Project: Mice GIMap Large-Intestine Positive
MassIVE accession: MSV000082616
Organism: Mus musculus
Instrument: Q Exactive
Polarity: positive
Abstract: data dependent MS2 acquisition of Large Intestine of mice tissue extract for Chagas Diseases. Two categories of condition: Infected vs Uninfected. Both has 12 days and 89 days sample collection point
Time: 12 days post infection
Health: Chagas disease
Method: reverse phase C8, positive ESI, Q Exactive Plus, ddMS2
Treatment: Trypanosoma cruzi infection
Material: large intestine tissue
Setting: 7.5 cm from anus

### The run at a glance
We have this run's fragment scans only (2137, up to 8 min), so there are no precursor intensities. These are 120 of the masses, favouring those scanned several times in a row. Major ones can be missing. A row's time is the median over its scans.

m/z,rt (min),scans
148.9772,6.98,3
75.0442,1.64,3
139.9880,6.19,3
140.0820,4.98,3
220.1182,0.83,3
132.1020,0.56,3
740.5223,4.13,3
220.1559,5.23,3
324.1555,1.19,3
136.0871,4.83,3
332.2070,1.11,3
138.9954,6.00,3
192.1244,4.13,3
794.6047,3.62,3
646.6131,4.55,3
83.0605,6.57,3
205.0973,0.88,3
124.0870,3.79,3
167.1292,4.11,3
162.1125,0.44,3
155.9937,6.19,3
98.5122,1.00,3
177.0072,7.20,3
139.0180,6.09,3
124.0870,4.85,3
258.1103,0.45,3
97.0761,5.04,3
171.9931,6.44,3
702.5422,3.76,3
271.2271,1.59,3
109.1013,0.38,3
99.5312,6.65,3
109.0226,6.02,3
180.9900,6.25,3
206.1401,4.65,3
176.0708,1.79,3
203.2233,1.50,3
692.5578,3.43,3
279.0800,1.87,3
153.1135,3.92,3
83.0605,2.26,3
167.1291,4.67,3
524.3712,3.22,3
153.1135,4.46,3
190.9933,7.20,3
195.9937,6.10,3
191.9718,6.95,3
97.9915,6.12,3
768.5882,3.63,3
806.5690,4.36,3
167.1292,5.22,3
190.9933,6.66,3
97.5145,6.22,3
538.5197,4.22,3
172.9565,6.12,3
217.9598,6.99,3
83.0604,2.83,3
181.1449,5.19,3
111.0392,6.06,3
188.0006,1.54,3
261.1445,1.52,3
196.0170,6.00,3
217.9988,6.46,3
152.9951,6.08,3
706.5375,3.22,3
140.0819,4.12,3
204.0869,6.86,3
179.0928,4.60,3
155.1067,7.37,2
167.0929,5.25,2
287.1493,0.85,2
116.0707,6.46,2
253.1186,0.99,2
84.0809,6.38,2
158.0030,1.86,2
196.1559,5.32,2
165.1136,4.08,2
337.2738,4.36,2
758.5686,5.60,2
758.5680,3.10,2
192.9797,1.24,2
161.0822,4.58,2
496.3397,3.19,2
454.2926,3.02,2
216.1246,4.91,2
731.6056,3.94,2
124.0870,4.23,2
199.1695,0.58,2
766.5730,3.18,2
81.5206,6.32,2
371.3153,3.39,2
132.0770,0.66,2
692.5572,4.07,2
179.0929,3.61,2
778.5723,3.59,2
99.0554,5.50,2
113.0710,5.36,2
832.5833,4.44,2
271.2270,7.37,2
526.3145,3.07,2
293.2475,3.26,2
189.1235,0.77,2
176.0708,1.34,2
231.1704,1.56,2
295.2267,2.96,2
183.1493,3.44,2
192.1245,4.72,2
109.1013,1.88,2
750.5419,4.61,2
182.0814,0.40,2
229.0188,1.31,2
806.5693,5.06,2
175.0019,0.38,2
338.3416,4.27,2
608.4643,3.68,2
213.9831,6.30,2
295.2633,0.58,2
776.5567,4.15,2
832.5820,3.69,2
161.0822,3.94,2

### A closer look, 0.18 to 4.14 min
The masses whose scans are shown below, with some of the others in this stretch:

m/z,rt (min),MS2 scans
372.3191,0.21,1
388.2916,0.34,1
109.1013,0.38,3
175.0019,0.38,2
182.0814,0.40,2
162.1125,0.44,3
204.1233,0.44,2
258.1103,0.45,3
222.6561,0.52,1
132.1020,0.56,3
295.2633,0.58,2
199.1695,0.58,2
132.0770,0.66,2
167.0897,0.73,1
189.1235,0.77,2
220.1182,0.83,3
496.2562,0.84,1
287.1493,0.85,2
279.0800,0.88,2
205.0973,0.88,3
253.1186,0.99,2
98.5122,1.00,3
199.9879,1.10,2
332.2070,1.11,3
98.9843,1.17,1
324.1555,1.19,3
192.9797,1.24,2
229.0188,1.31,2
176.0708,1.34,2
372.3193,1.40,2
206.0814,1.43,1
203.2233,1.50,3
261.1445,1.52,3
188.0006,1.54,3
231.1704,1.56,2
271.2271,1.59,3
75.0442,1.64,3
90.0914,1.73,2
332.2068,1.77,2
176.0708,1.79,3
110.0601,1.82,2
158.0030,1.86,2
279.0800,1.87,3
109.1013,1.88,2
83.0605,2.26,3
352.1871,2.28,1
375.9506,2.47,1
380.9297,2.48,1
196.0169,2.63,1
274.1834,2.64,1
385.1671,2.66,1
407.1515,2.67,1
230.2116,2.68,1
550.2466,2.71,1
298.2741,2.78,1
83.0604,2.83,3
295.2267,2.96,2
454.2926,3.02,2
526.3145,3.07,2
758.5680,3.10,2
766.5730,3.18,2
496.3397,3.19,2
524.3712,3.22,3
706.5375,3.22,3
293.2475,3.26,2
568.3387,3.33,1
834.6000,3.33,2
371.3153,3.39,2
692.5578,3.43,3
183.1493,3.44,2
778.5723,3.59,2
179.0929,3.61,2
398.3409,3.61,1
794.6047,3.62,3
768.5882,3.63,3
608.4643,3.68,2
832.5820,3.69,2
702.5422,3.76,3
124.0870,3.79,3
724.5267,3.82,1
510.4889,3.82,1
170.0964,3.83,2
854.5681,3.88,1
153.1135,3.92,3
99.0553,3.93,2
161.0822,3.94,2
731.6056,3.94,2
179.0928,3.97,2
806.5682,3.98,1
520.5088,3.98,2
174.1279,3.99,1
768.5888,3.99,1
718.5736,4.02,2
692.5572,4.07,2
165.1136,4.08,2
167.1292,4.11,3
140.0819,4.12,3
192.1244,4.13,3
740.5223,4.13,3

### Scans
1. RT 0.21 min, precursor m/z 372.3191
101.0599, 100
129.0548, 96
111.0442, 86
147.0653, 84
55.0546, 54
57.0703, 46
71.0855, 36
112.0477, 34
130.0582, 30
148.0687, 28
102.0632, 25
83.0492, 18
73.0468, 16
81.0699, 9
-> By mass alone: 147.0653 C6H11O4+, 129.0548 C6H9O3+, 111.0442 C6H7O2+, 101.0599 C5H9O2+, 55.0546 C4H7+.

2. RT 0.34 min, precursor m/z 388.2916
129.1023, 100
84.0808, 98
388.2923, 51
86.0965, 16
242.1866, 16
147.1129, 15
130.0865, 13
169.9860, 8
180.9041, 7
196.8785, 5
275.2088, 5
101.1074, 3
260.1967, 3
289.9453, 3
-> Likely formula C18H37N5O4 ([M+H]+, ion C18H38N5O4+). Confidence 0.97.
Possible structures for C18H37N5O4 [M+H]+ (probability): lysylleucyllysine, CC(C)CC(NC(=O)C(N)CCCCN)C(=O)NC(CCCCN)C(=O)O (0.13) | leucyllysyllysine, CC(C)CC(N)C(=O)NC(CCCCN)C(=O)NC(CCCCN)C(=O)O (0.04) | lysylisoleucyllysine, CCC(C)C(NC(=O)C(N)CCCCN)C(=O)NC(CCCCN)C(=O)O (0.04) | not listed (0.79)

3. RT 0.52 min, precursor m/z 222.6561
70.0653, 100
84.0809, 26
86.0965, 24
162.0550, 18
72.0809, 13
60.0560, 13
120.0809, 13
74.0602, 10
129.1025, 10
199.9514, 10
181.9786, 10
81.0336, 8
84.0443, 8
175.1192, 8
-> Unassigned.

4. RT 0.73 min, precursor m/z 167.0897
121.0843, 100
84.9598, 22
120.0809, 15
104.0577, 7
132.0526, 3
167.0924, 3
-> Precursor loses CH2O2 to 121.0843. Composition C9H12NO2+; not identified further. The selected precursor is its M+1 isotope peak.

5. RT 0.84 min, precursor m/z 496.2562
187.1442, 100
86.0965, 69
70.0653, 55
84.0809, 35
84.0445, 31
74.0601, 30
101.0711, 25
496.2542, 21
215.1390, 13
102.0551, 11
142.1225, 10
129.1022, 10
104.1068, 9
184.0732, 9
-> By mass alone: 86.0965 C5H12N+, 84.0809 C5H10N+, 84.0445 C4H6NO+, 74.0601 C3H8NO+, 70.0653 C4H8N+. Possible markers: 84.0809 (lysine or pipecolate immonium), 84.0445 (glutamate or glutamine fragment), 70.0653 (proline immonium). Ranked ion formulas (unconfirmed): C26H34N5O5+ 0.10.

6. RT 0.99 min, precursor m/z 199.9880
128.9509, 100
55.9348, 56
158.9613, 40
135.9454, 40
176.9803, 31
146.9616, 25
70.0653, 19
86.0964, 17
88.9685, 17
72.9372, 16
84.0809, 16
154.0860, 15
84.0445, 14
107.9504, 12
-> Reads as iron adduct ion (FeC5H8N2O3+). Confidence 0.95.

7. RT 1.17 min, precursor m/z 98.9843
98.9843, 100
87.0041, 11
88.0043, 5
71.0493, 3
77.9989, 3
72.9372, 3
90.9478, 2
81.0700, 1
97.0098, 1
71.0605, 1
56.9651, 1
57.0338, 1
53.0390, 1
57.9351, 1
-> No confident match or formula.

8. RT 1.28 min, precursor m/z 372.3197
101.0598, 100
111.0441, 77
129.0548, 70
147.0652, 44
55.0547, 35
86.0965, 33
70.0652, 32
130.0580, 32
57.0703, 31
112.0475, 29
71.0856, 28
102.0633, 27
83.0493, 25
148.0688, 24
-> By mass alone: 129.0548 C6H9O3+, 111.0441 C6H7O2+, 101.0598 C5H9O2+, 86.0965 C5H12N+, 55.0547 C4H7+. Possible markers: 86.0965 (leucine or isoleucine immonium).

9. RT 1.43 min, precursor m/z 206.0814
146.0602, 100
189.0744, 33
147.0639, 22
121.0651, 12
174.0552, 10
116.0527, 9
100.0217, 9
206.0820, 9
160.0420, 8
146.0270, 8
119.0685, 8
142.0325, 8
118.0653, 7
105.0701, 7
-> Precursor loses C2H4O2 to 146.0602. Likely formula C11H11NO3 ([M+H]+, ion C11H12NO3+). Confidence 0.89.

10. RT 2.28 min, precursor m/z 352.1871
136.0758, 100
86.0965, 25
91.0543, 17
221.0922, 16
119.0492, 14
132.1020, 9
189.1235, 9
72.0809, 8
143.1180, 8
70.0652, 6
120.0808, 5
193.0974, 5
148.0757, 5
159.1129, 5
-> [M+H]+ of C17H25N3O5; a weak lead is Tyr-Gly-Leu, CC(C)CC(NC(=O)CNC(=O)C(N)Cc1ccc(O)cc1)C(=O)O or something close to it. Confidence 0.52.
Possible structures for C17H25N3O5 [M+H]+ (probability): Tyr-Gly-Leu, CC(C)CC(NC(=O)CNC(=O)C(N)Cc1ccc(O)cc1)C(=O)O (0.24) | Tyr-Gly-Ile, CCC(C)C(NC(=O)CNC(=O)C(N)Cc1ccc(O)cc1)C(=O)O (0.07) | not listed (0.69)

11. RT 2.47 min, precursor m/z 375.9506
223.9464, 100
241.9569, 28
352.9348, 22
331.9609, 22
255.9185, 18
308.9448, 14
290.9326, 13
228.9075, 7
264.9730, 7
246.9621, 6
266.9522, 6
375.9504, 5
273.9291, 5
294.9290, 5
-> Reads as inorganic or metal-containing ion. Confidence 0.80.

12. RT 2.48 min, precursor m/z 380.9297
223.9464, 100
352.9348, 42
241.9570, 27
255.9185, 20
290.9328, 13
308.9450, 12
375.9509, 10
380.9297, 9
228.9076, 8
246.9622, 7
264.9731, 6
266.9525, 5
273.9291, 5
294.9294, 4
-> Reads as inorganic or metal-containing ion. Confidence 0.80.

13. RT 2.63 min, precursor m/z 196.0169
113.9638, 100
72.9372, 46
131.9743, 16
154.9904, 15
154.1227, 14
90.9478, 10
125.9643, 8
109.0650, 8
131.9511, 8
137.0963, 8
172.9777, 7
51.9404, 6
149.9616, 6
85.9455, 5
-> Reads as inorganic or metal-containing ion. Confidence 0.80.

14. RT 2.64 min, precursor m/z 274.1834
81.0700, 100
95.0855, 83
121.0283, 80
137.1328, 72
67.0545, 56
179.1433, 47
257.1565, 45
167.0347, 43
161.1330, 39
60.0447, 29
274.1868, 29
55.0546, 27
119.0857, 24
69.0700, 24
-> Precursor loses NH3 to 257.1565. Composition C14H28NO2S+; not identified further. A better scan would help confirm this. Confidence 0.92.

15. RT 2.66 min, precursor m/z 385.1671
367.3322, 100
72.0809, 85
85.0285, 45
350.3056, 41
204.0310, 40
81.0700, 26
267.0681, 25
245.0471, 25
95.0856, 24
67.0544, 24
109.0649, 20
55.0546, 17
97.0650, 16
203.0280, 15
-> By mass alone: 95.0856 C7H11+, 85.0285 C4H5O2+, 81.0700 C6H9+, 72.0809 C4H10N+, 67.0544 C5H7+.

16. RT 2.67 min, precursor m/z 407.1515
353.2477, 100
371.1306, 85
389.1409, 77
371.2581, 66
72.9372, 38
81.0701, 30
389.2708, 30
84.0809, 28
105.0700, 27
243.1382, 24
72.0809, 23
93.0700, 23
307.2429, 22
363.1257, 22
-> Precursor loses H2O to 389.1409, 2 H2O to 371.1306. By mass alone: 105.0700 C8H9+, 93.0700 C7H9+, 84.0809 C5H10N+, 81.0701 C6H9+, 72.0809 C4H10N+. Possible markers: 84.0809 (lysine or pipecolate immonium).

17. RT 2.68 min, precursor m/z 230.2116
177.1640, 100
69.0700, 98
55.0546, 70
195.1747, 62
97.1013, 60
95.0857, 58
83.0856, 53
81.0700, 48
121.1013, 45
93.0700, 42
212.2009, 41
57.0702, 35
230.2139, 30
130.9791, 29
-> Precursor loses H2O to 212.2009, H2O + NH3 to 195.1747. Likely formula C13H27NO2 ([M+H]+, ion C13H28NO2+). Confidence 0.80. Likely class: Fatty Acyls.
Possible structures for C13H27NO2 [M+H]+ (probability): NC(=O)CCCCCCCCCCCCO (in silico) (0.07) | 13-amino-tridecanoic acid, NCCCCCCCCCCCCC(=O)O (0.05) | 12-aminotridecanoic acid, CC(N)CCCCCCCCCCC(=O)O (0.05) | not listed (0.83)

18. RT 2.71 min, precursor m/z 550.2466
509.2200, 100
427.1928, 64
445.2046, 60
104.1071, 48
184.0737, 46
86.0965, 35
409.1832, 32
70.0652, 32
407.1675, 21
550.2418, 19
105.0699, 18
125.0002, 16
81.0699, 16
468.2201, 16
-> By mass alone: 105.0699 C8H9+, 104.1071 C5H14NO+, 86.0965 C5H12N+, 81.0699 C6H9+, 70.0652 C4H8N+. Possible markers: 104.1071 (choline), 70.0652 (proline immonium). Ranked ion formulas (unconfirmed): C28H40NO8S+ 0.21.

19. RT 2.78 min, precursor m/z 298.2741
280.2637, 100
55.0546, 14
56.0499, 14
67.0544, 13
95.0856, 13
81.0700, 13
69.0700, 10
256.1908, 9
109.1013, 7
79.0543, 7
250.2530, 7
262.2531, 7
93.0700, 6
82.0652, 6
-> Precursor loses H2O to 280.2637. Tentatively the lipid SPB 18:2;O2 (C18H35NO2, [M+H]+). Confidence 0.50.

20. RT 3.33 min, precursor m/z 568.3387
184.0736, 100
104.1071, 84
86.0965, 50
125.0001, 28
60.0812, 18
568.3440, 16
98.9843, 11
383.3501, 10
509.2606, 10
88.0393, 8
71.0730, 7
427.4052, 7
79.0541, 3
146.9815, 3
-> Tentatively the lipid LPC 22:6 (C30H50NO7P, [M+H]+). Confidence 0.54.

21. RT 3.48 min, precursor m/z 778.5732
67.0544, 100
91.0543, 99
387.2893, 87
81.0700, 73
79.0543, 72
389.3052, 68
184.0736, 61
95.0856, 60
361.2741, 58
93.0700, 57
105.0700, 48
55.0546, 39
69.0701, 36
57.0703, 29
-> Ion formula probably C45H81NO7P+. Confidence 0.90. Likely class: Glycerophospholipids. A better scan would help confirm this.

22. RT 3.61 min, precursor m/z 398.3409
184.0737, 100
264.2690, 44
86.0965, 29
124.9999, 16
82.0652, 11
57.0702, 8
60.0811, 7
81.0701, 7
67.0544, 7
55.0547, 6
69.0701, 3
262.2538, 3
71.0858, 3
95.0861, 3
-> By mass alone: 86.0965 C5H12N+, 82.0652 C5H8N+, 81.0701 C6H9+, 60.0811 C3H10N+, 57.0702 C4H9+.

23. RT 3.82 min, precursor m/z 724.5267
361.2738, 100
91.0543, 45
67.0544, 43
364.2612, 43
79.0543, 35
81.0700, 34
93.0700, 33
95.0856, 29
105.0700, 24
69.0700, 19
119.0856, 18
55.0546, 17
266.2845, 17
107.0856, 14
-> Composition C41H75NO7P+; not identified further. Confidence 1.00. Likely class: Glycerophospholipids.

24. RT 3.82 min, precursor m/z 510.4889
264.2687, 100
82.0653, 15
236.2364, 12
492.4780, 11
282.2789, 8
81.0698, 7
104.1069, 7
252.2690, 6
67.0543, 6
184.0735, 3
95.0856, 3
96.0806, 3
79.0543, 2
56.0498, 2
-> [M+H]+ of Cer 18:1;O2/14:0, C32H63NO3 (rule-based lipid annotation). Double-bond positions are not determined.

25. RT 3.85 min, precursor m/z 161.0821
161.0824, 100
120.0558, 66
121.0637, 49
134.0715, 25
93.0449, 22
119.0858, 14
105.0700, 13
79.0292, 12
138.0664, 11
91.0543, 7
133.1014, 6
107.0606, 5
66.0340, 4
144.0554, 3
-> Composition C8H9N4+; not identified further. Confidence 1.00.

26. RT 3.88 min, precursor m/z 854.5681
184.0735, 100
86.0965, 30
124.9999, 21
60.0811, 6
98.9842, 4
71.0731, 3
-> phosphatidylcholine; PC 42:10; C50H80NO8P; [M+H]+. Only the total of carbons and double bonds is known.

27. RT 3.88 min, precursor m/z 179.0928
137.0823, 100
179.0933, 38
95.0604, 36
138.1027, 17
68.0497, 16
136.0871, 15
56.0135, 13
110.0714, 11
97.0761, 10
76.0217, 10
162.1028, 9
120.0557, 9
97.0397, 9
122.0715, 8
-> Composition C8H11N4O+; not identified further. Confidence 0.96.

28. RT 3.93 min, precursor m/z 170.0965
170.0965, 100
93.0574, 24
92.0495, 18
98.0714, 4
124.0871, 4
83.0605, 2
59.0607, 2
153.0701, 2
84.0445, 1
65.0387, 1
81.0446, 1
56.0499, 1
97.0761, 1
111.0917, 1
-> Composition C12H12N+; not identified further. Confidence 1.00. Likely class: Benzene and substituted derivatives.

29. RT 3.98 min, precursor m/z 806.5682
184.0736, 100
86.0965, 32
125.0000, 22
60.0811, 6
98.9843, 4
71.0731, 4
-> Lipid: PC 38:6 (C46H80NO8P, [M+H]+). Sum composition; the individual chains are not resolved.

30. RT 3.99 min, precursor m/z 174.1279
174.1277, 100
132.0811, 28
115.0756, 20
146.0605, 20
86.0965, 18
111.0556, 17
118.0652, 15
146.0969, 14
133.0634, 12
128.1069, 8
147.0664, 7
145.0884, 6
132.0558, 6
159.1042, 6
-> Composition C12H16N+; not identified further. Confidence 1.00.

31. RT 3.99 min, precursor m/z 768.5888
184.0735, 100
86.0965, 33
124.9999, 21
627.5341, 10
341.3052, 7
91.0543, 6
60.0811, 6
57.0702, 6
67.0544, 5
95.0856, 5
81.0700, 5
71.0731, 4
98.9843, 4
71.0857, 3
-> Lipid: PC O-36:4 (C44H82NO7P, [M+H]+).

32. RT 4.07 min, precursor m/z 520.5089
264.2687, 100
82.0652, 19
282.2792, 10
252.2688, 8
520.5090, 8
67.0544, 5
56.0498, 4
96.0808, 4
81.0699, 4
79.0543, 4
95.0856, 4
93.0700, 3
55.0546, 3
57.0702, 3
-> [M+H-H2O]+ of Cer 18:1;O2/16:0, C34H67NO3 (rule-based lipid annotation).

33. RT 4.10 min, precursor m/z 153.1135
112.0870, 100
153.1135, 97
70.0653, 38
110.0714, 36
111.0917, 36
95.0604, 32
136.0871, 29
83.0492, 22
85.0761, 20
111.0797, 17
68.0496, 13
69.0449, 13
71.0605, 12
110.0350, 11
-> Composition C7H13N4+; not identified further. Confidence 0.99.

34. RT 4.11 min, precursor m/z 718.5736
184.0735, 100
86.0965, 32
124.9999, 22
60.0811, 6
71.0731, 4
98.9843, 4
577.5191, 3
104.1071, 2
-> [M+H]+ of PC O-32:1, C40H80NO7P (rule-based lipid annotation).

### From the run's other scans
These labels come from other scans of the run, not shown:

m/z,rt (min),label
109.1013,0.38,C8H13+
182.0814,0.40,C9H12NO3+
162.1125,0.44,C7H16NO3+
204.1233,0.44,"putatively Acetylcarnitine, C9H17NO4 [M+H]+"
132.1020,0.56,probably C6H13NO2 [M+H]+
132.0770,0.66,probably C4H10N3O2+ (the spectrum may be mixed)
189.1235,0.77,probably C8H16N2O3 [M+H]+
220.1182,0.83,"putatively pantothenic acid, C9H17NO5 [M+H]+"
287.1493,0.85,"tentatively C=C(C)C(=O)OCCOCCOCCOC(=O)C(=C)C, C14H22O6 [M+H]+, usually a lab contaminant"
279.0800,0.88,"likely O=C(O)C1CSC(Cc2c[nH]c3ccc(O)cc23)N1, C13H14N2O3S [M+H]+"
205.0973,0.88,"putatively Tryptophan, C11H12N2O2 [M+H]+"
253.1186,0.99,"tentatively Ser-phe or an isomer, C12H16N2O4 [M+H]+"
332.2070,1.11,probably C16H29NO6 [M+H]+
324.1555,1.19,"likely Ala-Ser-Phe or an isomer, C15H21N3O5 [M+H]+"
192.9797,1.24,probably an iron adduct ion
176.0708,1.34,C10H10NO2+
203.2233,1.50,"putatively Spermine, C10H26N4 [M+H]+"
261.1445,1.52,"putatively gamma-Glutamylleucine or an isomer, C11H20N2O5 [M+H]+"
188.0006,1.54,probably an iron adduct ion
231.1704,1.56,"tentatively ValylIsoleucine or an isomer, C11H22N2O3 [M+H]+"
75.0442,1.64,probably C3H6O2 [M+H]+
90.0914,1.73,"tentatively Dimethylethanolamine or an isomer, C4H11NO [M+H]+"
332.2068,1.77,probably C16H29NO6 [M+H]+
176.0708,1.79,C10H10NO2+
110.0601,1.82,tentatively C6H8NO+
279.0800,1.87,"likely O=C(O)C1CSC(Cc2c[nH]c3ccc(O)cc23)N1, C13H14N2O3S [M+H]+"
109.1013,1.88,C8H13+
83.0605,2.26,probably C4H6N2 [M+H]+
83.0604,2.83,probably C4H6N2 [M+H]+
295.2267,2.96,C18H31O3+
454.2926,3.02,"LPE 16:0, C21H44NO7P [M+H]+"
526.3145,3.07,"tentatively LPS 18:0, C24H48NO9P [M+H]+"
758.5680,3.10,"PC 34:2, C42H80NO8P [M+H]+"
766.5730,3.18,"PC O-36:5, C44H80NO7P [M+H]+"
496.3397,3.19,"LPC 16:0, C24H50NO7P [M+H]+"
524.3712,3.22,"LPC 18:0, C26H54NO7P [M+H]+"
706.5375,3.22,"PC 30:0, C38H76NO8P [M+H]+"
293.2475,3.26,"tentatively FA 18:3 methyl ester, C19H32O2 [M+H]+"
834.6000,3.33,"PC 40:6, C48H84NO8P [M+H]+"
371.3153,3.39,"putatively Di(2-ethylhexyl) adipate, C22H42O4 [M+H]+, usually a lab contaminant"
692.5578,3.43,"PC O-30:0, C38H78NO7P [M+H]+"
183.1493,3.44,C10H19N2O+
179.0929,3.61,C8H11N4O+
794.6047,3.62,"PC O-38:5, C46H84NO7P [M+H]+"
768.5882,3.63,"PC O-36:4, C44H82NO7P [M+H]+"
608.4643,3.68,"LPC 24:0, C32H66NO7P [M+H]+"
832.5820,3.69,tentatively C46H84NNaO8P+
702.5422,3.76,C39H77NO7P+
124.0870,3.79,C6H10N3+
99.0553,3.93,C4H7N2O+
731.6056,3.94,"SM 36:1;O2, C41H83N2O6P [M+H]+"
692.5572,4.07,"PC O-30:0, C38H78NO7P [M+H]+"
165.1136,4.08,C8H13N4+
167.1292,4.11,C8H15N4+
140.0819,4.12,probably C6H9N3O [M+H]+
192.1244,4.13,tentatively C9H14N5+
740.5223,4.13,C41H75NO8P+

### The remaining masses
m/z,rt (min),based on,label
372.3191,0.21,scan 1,unknown
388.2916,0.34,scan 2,probably C18H37N5O4 [M+H]+
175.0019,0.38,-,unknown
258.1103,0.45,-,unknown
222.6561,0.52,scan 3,unknown
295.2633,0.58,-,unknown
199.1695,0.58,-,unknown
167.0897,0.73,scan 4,perhaps an isotope peak of C9H12NO2+
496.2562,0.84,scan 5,unknown
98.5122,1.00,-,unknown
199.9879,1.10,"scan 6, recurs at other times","probably an iron adduct ion (perhaps background, or a peak's tail)"
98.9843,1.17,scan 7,unknown
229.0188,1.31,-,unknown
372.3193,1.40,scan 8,unknown
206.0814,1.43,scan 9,probably C11H11NO3 [M+H]+
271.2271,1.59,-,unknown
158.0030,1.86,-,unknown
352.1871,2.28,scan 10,"tentatively Tyr-Gly-Leu or an isomer, C17H25N3O5 [M+H]+"
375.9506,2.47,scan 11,probably an inorganic or metal-containing ion
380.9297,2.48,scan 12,probably an inorganic or metal-containing ion
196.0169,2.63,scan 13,probably an inorganic or metal-containing ion
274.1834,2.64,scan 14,probably C14H28NO2S+
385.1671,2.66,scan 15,unknown
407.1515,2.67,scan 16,unknown
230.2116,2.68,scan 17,probably C13H27NO2 [M+H]+
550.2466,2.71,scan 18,unknown
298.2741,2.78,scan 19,"tentatively SPB 18:2;O2, C18H35NO2 [M+H]+"
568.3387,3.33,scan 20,"tentatively LPC 22:6, C30H50NO7P [M+H]+"
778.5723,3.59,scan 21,tentatively C45H81NO7P+
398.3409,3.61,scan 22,unknown
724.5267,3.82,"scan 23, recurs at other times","C41H75NO7P+ (perhaps background, or a peak's tail)"
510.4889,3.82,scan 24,"Cer 18:1;O2/14:0, C32H63NO3 [M+H]+"
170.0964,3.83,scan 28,C12H12N+
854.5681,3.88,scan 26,"PC 42:10, C50H80NO8P [M+H]+"
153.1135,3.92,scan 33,C7H13N4+
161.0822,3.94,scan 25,C8H9N4+
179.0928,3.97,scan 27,C8H11N4O+
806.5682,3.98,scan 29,"PC 38:6, C46H80NO8P [M+H]+"
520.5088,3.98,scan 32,"Cer 18:1;O2/16:0, C34H67NO3 [M+H-H2O]+"
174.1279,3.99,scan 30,C12H16N+
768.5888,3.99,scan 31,"PC O-36:4, C44H82NO7P [M+H]+"
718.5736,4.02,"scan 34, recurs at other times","PC O-32:1, C40H80NO7P [M+H]+ (perhaps background, or a peak's tail)"